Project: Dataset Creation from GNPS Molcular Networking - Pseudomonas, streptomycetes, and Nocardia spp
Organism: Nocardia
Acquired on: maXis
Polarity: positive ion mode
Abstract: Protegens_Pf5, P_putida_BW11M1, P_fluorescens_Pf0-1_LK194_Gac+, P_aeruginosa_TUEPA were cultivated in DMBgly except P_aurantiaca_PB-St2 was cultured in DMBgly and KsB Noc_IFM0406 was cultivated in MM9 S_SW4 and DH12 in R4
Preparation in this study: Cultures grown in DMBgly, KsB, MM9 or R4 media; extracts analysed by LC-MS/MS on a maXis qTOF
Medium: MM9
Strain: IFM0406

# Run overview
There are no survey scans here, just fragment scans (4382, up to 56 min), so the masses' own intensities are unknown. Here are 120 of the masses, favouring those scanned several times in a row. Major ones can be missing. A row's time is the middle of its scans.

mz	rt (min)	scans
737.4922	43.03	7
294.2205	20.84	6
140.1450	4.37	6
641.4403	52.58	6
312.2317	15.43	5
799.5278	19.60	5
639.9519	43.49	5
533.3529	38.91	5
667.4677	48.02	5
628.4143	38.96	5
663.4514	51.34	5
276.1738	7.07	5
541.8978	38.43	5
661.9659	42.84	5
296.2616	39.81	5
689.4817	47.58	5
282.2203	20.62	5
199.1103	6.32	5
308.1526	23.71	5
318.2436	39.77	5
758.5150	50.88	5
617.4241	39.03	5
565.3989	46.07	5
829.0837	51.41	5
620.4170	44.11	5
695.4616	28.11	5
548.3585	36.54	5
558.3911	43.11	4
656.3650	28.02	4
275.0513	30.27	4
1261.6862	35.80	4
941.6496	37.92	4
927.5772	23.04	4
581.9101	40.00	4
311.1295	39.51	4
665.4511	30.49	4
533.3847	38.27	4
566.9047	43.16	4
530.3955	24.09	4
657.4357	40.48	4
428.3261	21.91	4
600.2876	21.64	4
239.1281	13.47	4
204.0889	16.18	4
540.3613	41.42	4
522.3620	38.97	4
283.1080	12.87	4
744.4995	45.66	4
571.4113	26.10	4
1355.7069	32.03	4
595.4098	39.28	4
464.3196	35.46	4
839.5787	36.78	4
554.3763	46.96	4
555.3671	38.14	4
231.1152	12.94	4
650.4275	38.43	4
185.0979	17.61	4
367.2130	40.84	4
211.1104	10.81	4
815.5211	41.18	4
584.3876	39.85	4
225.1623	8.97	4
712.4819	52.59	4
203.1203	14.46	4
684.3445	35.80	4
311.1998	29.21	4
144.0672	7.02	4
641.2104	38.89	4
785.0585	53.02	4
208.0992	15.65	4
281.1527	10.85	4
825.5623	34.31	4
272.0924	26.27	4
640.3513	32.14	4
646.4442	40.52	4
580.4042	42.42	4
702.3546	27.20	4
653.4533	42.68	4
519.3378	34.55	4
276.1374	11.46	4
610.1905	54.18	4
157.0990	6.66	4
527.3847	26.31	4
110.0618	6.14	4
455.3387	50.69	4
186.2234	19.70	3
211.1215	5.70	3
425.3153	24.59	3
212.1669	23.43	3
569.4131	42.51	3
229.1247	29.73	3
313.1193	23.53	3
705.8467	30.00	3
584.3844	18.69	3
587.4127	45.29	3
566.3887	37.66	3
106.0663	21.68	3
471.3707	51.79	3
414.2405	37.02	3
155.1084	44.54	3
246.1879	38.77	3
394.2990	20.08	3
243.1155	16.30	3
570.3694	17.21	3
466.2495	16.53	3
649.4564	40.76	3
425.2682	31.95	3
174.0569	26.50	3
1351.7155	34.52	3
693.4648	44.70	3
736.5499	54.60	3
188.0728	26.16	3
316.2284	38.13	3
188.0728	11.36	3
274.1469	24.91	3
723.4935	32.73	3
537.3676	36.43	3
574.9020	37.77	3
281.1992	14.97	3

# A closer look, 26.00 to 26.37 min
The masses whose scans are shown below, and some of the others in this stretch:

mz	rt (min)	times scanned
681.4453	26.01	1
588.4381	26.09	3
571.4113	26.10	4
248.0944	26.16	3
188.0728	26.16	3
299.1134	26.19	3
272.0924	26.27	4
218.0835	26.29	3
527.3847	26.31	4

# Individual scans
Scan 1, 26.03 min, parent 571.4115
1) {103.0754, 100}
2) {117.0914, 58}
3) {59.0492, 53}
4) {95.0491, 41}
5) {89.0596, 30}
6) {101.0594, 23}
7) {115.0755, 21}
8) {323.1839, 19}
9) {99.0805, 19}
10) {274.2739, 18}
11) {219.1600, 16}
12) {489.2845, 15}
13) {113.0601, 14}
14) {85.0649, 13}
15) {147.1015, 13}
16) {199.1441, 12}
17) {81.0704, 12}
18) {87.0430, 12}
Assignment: Likely formula C28H58O11 ([M+H]+, ion C28H59O11+). Estimated probability 0.74.
Peak formulas, by exact mass:
- 59.0492: C3H7O+
- 81.0704: C6H9+
- 85.0649: C5H9O+
- 87.0430: C4H7O2+
- 89.0596: C4H9O2+
- 95.0491: C6H7O+
- 99.0805: C6H11O+
- 101.0594: C5H9O2+
- 103.0754: C5H11O2+
- 113.0601: C6H9O2+
- 115.0755: C6H11O2+
- 117.0914: C6H13O2+
- 147.1015: C7H15O3+
- 219.1600: C11H23O4+

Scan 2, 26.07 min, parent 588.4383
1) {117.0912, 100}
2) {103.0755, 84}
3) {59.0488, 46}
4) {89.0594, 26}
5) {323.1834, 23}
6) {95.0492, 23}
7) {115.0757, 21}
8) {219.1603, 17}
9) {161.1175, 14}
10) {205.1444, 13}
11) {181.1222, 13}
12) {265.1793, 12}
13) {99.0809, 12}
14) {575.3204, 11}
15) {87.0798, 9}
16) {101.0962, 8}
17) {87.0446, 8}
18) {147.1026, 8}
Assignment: Elutes with scan 1, and together they fit one molecule, C28H58O11, as [M+H]+ there and [M+NH4]+ here. So this ion is probably C28H62NO11+.
Peak formulas, by exact mass:
- 59.0488: C3H7O+
- 87.0446: C4H7O2+
- 87.0798: C5H11O+
- 89.0594: C4H9O2+
- 95.0492: C6H7O+
- 99.0809: C6H11O+
- 101.0962: C6H13O+
- 103.0755: C5H11O2+
- 115.0757: C6H11O2+
- 117.0912: C6H13O2+
- 147.1026: C7H15O3+
- 161.1175: C8H17O3+
- 181.1222: C11H17O2+
- 205.1444: C10H21O4+
- 219.1603: C11H23O4+
- 265.1793: C16H25O3+
- 323.1834: C18H27O5+
Ranked candidates for C28H58O11 [M+NH4]+:
- CC(CO)OCC(C)OCC(C)OCC(C)OCC(C)OCC(C)OCC(C)OCC(C)OCCOCCO (in silico) (0.12)
- CC(O)COC(C)COC(C)COC(C)COC(C)COC(C)COC(C)COC(C)COCCOCCO (in silico) (0.03)
- COCC(O)COC(C)COC(C)COC(C)COC(C)COC(C)COC(C)COC(C)COC(C)CO (0.03)
- other (0.82)

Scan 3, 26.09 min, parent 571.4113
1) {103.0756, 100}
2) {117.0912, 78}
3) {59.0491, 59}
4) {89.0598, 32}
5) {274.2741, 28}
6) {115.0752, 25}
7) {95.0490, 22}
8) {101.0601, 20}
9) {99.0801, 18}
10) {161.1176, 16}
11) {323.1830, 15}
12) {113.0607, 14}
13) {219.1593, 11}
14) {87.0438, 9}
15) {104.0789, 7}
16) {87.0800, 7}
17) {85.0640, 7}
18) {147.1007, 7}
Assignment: Likely formula C28H58O11 ([M+H]+, ion C28H59O11+). Estimated probability 0.76.
Peak formulas, by exact mass:
- 59.0491: C3H7O+
- 85.0640: C5H9O+
- 87.0438: C4H7O2+
- 87.0800: C5H11O+
- 89.0598: C4H9O2+
- 95.0490: C6H7O+
- 99.0801: C6H11O+
- 101.0601: C5H9O2+
- 103.0756: C5H11O2+
- 113.0607: C6H9O2+
- 115.0752: C6H11O2+
- 117.0912: C6H13O2+
- 147.1007: C7H15O3+
- 161.1176: C8H17O3+
- 219.1593: C11H23O4+

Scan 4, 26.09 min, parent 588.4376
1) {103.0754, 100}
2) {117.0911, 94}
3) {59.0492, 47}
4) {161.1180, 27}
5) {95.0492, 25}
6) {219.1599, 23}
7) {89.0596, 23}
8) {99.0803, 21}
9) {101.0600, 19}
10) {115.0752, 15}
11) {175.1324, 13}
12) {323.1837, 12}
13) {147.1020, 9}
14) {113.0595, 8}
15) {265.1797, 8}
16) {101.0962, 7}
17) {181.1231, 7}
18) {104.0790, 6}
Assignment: Elutes with scan 1, and the two masses fit one molecule, C28H58O11, as [M+H]+ there and [M+NH4]+ here. The ion is then C28H62NO11+.
Peak formulas, by exact mass:
- 59.0492: C3H7O+
- 89.0596: C4H9O2+
- 95.0492: C6H7O+
- 99.0803: C6H11O+
- 101.0600: C5H9O2+
- 101.0962: C6H13O+
- 103.0754: C5H11O2+
- 113.0595: C6H9O2+
- 115.0752: C6H11O2+
- 117.0911: C6H13O2+
- 147.1020: C7H15O3+
- 161.1180: C8H17O3+
- 175.1324: C9H19O3+
- 181.1231: C11H17O2+
- 219.1599: C11H23O4+
- 265.1797: C16H25O3+
- 323.1837: C18H27O5+
Ranked candidates for C28H58O11 [M+NH4]+:
- CC(CO)OCC(C)OCC(C)OCC(C)OCC(C)OCC(C)OCC(C)OCC(C)OCCOCCO (in silico) (0.15)
- CC(O)COC(C)COC(C)COC(C)COC(C)COC(C)COC(C)COC(C)COCCOCCO (in silico) (0.04)
- COCC(O)COC(C)COC(C)COC(C)COC(C)COC(C)COC(C)COC(C)COC(C)CO (0.04)
- other (0.77)

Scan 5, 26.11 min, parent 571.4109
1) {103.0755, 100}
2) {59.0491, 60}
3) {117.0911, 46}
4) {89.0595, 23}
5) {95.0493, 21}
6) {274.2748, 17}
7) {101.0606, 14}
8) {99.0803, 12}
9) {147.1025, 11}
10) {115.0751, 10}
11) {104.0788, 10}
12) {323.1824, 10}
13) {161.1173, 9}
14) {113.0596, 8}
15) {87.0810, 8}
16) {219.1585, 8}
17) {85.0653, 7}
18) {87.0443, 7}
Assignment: Likely formula C28H58O11 ([M+H]+, ion C28H59O11+). Estimated probability 0.76.
Peak formulas, by exact mass:
- 59.0491: C3H7O+
- 85.0653: C5H9O+
- 87.0443: C4H7O2+
- 87.0810: C5H11O+
- 89.0595: C4H9O2+
- 95.0493: C6H7O+
- 99.0803: C6H11O+
- 101.0606: C5H9O2+
- 103.0755: C5H11O2+
- 113.0596: C6H9O2+
- 115.0751: C6H11O2+
- 117.0911: C6H13O2+
- 147.1025: C7H15O3+
- 161.1173: C8H17O3+
- 219.1585: C11H23O4+

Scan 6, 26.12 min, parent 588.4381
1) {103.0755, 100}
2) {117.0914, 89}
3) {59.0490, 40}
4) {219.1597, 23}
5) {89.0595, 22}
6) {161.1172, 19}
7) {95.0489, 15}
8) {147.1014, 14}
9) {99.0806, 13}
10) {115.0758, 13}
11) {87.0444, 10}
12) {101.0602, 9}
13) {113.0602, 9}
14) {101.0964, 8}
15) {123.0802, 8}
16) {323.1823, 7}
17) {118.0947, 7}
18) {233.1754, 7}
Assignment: Comes out with scan 1, and the two masses fit one molecule, C28H58O11, as [M+H]+ there and [M+NH4]+ here. So this ion is probably C28H62NO11+.
Peak formulas, by exact mass:
- 59.0490: C3H7O+
- 87.0444: C4H7O2+
- 89.0595: C4H9O2+
- 95.0489: C6H7O+
- 99.0806: C6H11O+
- 101.0602: C5H9O2+
- 101.0964: C6H13O+
- 103.0755: C5H11O2+
- 113.0602: C6H9O2+
- 115.0758: C6H11O2+
- 117.0914: C6H13O2+
- 123.0802: C8H11O+
- 147.1014: C7H15O3+
- 161.1172: C8H17O3+
- 219.1597: C11H23O4+
- 233.1754: C12H25O4+
Ranked candidates for C28H58O11 [M+NH4]+:
- CC(CO)OCC(C)OCC(C)OCC(C)OCC(C)OCC(C)OCC(C)OCC(C)OCCOCCO (in silico) (0.15)
- CC(O)COC(C)COC(C)COC(C)COC(C)COC(C)COC(C)COC(C)COCCOCCO (in silico) (0.04)
- COCC(O)COC(C)COC(C)COC(C)COC(C)COC(C)COC(C)COC(C)COC(C)CO (0.04)
- other (0.77)

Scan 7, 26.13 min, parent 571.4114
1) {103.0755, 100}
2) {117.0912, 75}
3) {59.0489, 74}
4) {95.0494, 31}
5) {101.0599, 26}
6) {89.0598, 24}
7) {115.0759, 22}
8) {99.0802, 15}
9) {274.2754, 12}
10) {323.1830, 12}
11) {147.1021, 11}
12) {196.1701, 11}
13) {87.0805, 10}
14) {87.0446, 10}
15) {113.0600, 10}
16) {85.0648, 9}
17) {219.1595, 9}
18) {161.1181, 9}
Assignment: Likely formula C28H58O11 ([M+H]+, ion C28H59O11+). Estimated probability 0.76.
Peak formulas, by exact mass:
- 59.0489: C3H7O+
- 85.0648: C5H9O+
- 87.0446: C4H7O2+
- 87.0805: C5H11O+
- 89.0598: C4H9O2+
- 95.0494: C6H7O+
- 99.0802: C6H11O+
- 101.0599: C5H9O2+
- 103.0755: C5H11O2+
- 113.0600: C6H9O2+
- 115.0759: C6H11O2+
- 117.0912: C6H13O2+
- 147.1021: C7H15O3+
- 161.1181: C8H17O3+
- 219.1595: C11H23O4+

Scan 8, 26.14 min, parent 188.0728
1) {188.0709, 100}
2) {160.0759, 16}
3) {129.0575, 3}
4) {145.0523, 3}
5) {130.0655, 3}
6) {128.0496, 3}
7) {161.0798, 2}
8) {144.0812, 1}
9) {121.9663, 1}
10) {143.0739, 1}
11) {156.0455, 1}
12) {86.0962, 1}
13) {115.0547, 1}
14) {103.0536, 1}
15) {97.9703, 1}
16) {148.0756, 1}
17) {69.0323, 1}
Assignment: Ion formula C11H10NO2+; adduct and structure open. Estimated probability 1.00.
Peak formulas, by exact mass:
- 128.0496: C9H6N+
- 129.0575: C9H7N+•
- 130.0655: C9H8N+
- 144.0812: C10H10N+
- 145.0523: C9H7NO+•
- 156.0455: C10H6NO+
- 160.0759: C10H10NO+
- 188.0709: C11H10NO2+ precursor

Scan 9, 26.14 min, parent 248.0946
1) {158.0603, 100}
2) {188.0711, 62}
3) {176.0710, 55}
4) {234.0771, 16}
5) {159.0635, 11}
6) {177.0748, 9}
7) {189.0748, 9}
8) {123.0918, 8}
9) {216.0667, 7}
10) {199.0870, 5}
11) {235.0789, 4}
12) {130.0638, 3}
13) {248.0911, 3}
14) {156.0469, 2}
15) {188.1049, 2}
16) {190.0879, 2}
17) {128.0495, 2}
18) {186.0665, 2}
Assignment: Likely formula C13H13NO4 ([M+H]+, ion C13H14NO4+). Estimated probability 0.90.
Peak formulas, by exact mass:
- 158.0603: C10H8NO+
- 176.0710: C10H10NO2+
- 188.0711: C11H10NO2+
- 216.0667: C12H10NO3+
- 234.0771: C12H12NO4+
- 248.0911: C13H14NO4+ precursor

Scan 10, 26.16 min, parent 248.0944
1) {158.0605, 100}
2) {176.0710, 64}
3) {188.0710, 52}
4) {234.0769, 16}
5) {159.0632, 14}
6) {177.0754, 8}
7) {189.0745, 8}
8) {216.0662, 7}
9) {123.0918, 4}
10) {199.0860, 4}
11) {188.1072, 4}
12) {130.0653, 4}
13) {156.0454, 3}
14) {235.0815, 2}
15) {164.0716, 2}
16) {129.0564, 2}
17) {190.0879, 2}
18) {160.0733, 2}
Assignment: Likely formula C13H13NO4 ([M+H]+, ion C13H14NO4+). Estimated probability 0.90.
Peak formulas, by exact mass:
- 158.0605: C10H8NO+
- 176.0710: C10H10NO2+
- 188.0710: C11H10NO2+
- 216.0662: C12H10NO3+
- 234.0769: C12H12NO4+

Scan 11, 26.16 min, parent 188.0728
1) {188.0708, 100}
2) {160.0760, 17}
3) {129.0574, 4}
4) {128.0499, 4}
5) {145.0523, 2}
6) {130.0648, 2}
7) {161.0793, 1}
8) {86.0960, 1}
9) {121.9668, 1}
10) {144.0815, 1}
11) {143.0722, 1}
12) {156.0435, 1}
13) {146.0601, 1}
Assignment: Ion formula C11H10NO2+; adduct and structure open. Estimated probability 1.00.
Peak formulas, by exact mass:
- 128.0499: C9H6N+
- 129.0574: C9H7N+•
- 130.0648: C9H8N+
- 144.0815: C10H10N+
- 145.0523: C9H7NO+•
- 160.0760: C10H10NO+
- 188.0708: C11H10NO2+ precursor

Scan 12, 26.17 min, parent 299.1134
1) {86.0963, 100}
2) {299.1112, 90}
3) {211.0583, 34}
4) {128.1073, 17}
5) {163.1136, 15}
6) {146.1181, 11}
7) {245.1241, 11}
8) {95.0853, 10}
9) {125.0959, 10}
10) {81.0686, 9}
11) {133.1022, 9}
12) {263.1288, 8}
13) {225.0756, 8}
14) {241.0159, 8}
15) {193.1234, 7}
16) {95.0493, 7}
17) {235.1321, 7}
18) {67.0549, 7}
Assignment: Fragments with one fitting formula: 146.1181 C7H16NO2+, 133.1022 C10H13+, 95.0853 C7H11+, 86.0963 C5H12N+, 67.0549 C5H7+.

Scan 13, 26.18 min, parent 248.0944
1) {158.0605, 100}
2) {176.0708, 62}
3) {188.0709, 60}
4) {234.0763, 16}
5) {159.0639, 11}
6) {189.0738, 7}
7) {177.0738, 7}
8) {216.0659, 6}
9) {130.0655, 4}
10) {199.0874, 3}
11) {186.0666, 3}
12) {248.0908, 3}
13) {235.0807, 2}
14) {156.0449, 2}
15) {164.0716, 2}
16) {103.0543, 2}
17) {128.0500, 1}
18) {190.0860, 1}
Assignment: Likely formula C13H13NO4 ([M+H]+, ion C13H14NO4+). Estimated probability 0.90.
Peak formulas, by exact mass:
- 158.0605: C10H8NO+
- 176.0708: C10H10NO2+
- 188.0709: C11H10NO2+
- 216.0659: C12H10NO3+
- 234.0763: C12H12NO4+
- 248.0908: C13H14NO4+ precursor

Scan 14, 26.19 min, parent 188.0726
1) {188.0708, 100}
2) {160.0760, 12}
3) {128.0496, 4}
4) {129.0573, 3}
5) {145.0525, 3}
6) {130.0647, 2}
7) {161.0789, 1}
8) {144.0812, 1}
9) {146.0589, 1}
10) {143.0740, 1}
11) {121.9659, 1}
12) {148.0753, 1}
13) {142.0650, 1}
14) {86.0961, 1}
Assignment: Ion formula C11H10NO2+; adduct and structure open. Estimated probability 1.00.
Peak formulas, by exact mass:
- 128.0496: C9H6N+
- 129.0573: C9H7N+•
- 130.0647: C9H8N+
- 142.0650: C10H8N+
- 144.0812: C10H10N+
- 145.0525: C9H7NO+•
- 146.0589: C9H8NO+
- 160.0760: C10H10NO+
- 188.0708: C11H10NO2+ precursor

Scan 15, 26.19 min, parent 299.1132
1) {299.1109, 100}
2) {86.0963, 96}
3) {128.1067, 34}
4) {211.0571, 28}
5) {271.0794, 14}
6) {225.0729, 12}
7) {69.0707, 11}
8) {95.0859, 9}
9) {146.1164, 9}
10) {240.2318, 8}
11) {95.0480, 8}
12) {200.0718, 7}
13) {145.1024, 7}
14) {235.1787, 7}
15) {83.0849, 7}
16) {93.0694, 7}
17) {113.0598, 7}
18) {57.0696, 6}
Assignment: Precursor loses C2H4 to 271.0794. Fragments with one fitting formula: 145.1024 C11H13+, 95.0859 C7H11+, 93.0694 C7H9+, 86.0963 C5H12N+, 83.0849 C6H11+, 69.0707 C5H9+, 57.0696 C4H9+.

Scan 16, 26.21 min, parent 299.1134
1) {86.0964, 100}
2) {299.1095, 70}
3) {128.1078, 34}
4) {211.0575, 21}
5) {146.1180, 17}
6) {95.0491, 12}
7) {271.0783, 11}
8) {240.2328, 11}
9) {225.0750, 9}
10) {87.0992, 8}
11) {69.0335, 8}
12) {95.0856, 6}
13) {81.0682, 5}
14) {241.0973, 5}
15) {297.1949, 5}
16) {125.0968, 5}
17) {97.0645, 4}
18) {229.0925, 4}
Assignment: Precursor loses C2H4 to 271.0783. Fragments with one fitting formula: 128.1078 C7H14NO+, 95.0856 C7H11+, 86.0964 C5H12N+.

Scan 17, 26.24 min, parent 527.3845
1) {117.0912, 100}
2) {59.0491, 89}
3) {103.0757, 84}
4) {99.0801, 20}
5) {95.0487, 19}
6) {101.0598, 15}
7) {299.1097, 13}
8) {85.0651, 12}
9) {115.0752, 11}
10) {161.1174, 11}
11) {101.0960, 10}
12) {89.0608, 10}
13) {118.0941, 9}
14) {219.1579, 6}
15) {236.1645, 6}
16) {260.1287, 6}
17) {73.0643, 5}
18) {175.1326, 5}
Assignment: Likely formula C26H54O10 ([M+H]+, ion C26H55O10+). Estimated probability 0.94. Likely class: Organooxygen compounds.
Peak formulas, by exact mass:
- 59.0491: C3H7O+
- 73.0643: C4H9O+
- 85.0651: C5H9O+
- 89.0608: C4H9O2+
- 95.0487: C6H7O+
- 99.0801: C6H11O+
- 101.0598: C5H9O2+
- 101.0960: C6H13O+
- 103.0757: C5H11O2+
- 115.0752: C6H11O2+
- 117.0912: C6H13O2+
- 161.1174: C8H17O3+
- 175.1326: C9H19O3+
- 219.1579: C11H23O4+

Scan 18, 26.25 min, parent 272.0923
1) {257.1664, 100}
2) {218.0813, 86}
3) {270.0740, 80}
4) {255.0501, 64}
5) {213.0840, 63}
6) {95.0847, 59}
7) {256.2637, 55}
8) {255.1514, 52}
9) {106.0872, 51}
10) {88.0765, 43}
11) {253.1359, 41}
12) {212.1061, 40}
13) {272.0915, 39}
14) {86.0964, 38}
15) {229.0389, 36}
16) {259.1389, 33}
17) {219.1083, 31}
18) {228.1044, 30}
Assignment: Fragments with one fitting formula: 106.0872 C4H12NO2+, 88.0765 C4H10NO+, 86.0964 C5H12N+.

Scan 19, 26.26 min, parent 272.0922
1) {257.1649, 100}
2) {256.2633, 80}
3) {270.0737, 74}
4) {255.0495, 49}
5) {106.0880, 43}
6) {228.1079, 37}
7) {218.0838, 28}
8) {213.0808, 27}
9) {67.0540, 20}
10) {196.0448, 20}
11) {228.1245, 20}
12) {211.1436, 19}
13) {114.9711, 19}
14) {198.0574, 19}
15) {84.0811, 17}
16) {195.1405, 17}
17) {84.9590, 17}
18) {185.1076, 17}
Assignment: Fragments with one fitting formula: 84.0811 C5H10N+, 67.0540 C5H7+.

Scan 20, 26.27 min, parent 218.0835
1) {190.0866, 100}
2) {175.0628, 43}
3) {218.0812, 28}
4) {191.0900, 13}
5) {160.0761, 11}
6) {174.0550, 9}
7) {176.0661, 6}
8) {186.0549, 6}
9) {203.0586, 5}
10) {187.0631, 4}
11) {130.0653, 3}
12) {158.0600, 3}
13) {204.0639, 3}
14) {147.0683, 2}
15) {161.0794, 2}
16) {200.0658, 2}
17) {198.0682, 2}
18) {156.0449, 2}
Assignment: Ion formula C12H12NO3+; adduct and structure open. Estimated probability 0.99.
Peak formulas, by exact mass:
- 160.0761: C10H10NO+
- 174.0550: C10H8NO2+
- 175.0628: C10H9NO2+•
- 186.0549: C11H8NO2+
- 190.0866: C11H12NO2+
- 218.0812: C12H12NO3+ precursor

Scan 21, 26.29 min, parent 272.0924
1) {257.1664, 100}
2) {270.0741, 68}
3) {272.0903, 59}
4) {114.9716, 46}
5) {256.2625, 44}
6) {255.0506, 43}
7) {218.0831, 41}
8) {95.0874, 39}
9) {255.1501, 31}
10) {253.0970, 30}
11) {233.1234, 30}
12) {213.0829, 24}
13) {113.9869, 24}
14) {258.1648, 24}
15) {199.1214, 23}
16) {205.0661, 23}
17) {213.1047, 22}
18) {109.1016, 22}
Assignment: Unknown.

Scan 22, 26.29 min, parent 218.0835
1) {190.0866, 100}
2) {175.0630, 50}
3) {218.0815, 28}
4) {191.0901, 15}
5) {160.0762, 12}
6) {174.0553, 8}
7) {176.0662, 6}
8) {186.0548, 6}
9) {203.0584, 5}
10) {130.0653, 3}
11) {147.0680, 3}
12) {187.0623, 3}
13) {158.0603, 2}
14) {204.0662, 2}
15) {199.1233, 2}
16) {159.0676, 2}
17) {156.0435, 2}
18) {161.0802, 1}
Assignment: Ion formula C12H12NO3+; adduct and structure open. Estimated probability 0.99.
Peak formulas, by exact mass:
- 160.0762: C10H10NO+
- 174.0553: C10H8NO2+
- 175.0630: C10H9NO2+•
- 186.0548: C11H8NO2+
- 190.0866: C11H12NO2+
- 218.0815: C12H12NO3+ precursor

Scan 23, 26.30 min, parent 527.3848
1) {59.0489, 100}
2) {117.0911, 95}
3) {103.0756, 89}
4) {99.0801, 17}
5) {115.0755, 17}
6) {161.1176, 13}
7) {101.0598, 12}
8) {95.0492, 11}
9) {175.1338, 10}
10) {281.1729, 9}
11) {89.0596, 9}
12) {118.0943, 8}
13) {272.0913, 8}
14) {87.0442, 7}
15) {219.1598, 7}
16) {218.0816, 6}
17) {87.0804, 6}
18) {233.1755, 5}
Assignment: Likely formula C26H54O10 ([M+H]+, ion C26H55O10+). Estimated probability 0.95. Likely class: Organooxygen compounds.
Peak formulas, by exact mass:
- 59.0489: C3H7O+
- 87.0442: C4H7O2+
- 87.0804: C5H11O+
- 89.0596: C4H9O2+
- 95.0492: C6H7O+
- 99.0801: C6H11O+
- 101.0598: C5H9O2+
- 103.0756: C5H11O2+
- 115.0755: C6H11O2+
- 117.0911: C6H13O2+
- 161.1176: C8H17O3+
- 175.1338: C9H19O3+
- 219.1598: C11H23O4+
- 233.1755: C12H25O4+
- 281.1729: C16H25O4+

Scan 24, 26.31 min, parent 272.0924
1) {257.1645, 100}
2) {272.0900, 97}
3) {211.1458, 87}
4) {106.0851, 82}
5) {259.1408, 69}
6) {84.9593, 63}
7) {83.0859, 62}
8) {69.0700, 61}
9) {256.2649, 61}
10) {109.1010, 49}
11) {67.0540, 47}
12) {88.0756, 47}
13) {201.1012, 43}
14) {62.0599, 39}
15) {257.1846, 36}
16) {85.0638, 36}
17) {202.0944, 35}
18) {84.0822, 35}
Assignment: Fragments with one fitting formula: 88.0756 C4H10NO+, 69.0700 C5H9+, 67.0540 C5H7+, 62.0599 C2H8NO+.

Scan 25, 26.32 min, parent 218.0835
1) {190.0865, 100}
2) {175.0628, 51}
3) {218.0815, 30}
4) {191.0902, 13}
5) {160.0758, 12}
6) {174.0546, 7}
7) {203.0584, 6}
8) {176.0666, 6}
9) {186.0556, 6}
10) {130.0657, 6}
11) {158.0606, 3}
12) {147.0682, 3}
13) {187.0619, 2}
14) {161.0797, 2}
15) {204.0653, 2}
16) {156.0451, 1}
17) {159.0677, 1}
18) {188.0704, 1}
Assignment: Ion formula C12H12NO3+; adduct and structure open. Estimated probability 0.99.
Peak formulas, by exact mass:
- 130.0657: C9H8N+
- 160.0758: C10H10NO+
- 174.0546: C10H8NO2+
- 175.0628: C10H9NO2+•
- 186.0556: C11H8NO2+
- 190.0865: C11H12NO2+
- 218.0815: C12H12NO3+ precursor

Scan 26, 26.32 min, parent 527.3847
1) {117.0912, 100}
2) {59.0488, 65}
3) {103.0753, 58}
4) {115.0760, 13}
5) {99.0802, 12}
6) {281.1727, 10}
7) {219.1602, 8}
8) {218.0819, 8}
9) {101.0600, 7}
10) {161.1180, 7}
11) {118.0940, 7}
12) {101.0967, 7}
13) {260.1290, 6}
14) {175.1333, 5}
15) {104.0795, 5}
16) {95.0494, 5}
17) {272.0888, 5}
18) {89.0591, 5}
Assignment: Likely formula C26H54O10 ([M+H]+, ion C26H55O10+). Estimated probability 0.95.
Peak formulas, by exact mass:
- 59.0488: C3H7O+
- 89.0591: C4H9O2+
- 95.0494: C6H7O+
- 99.0802: C6H11O+
- 101.0600: C5H9O2+
- 101.0967: C6H13O+
- 103.0753: C5H11O2+
- 115.0760: C6H11O2+
- 117.0912: C6H13O2+
- 161.1180: C8H17O3+
- 175.1333: C9H19O3+
- 219.1602: C11H23O4+

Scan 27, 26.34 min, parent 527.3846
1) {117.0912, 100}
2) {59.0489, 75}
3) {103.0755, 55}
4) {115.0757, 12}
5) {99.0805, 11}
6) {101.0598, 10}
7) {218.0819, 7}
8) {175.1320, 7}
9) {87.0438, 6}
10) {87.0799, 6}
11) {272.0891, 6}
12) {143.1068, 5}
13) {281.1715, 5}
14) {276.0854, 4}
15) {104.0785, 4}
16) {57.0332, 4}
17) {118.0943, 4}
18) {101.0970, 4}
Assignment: Likely formula C26H54O10 ([M+H]+, ion C26H55O10+). Estimated probability 0.95.
Peak formulas, by exact mass:
- 57.0332: C3H5O+
- 59.0489: C3H7O+
- 87.0438: C4H7O2+
- 87.0799: C5H11O+
- 99.0805: C6H11O+
- 101.0598: C5H9O2+
- 101.0970: C6H13O+
- 103.0755: C5H11O2+
- 115.0757: C6H11O2+
- 117.0912: C6H13O2+
- 143.1068: C8H15O2+
- 175.1320: C9H19O3+

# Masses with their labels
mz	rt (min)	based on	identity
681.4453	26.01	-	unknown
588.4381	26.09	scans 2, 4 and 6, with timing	probably [M+NH4]+ of the molecule that gives 571.4113 (C28H58O11)
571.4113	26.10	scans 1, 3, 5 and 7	probably C28H58O11 [M+H]+
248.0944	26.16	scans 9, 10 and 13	probably C13H13NO4 [M+H]+
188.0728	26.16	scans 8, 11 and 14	C11H10NO2+
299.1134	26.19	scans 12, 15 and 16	unknown
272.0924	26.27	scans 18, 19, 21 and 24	unknown
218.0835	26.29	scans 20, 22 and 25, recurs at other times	C12H12NO3+ (perhaps background, or a peak's tail)
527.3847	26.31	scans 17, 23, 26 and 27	probably C26H54O10 [M+H]+

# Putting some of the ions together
- At 26.10 min, 2 masses probably come from one molecule, C28H58O11: 571.4113 [M+H]+ and 588.4381 [M+NH4]+.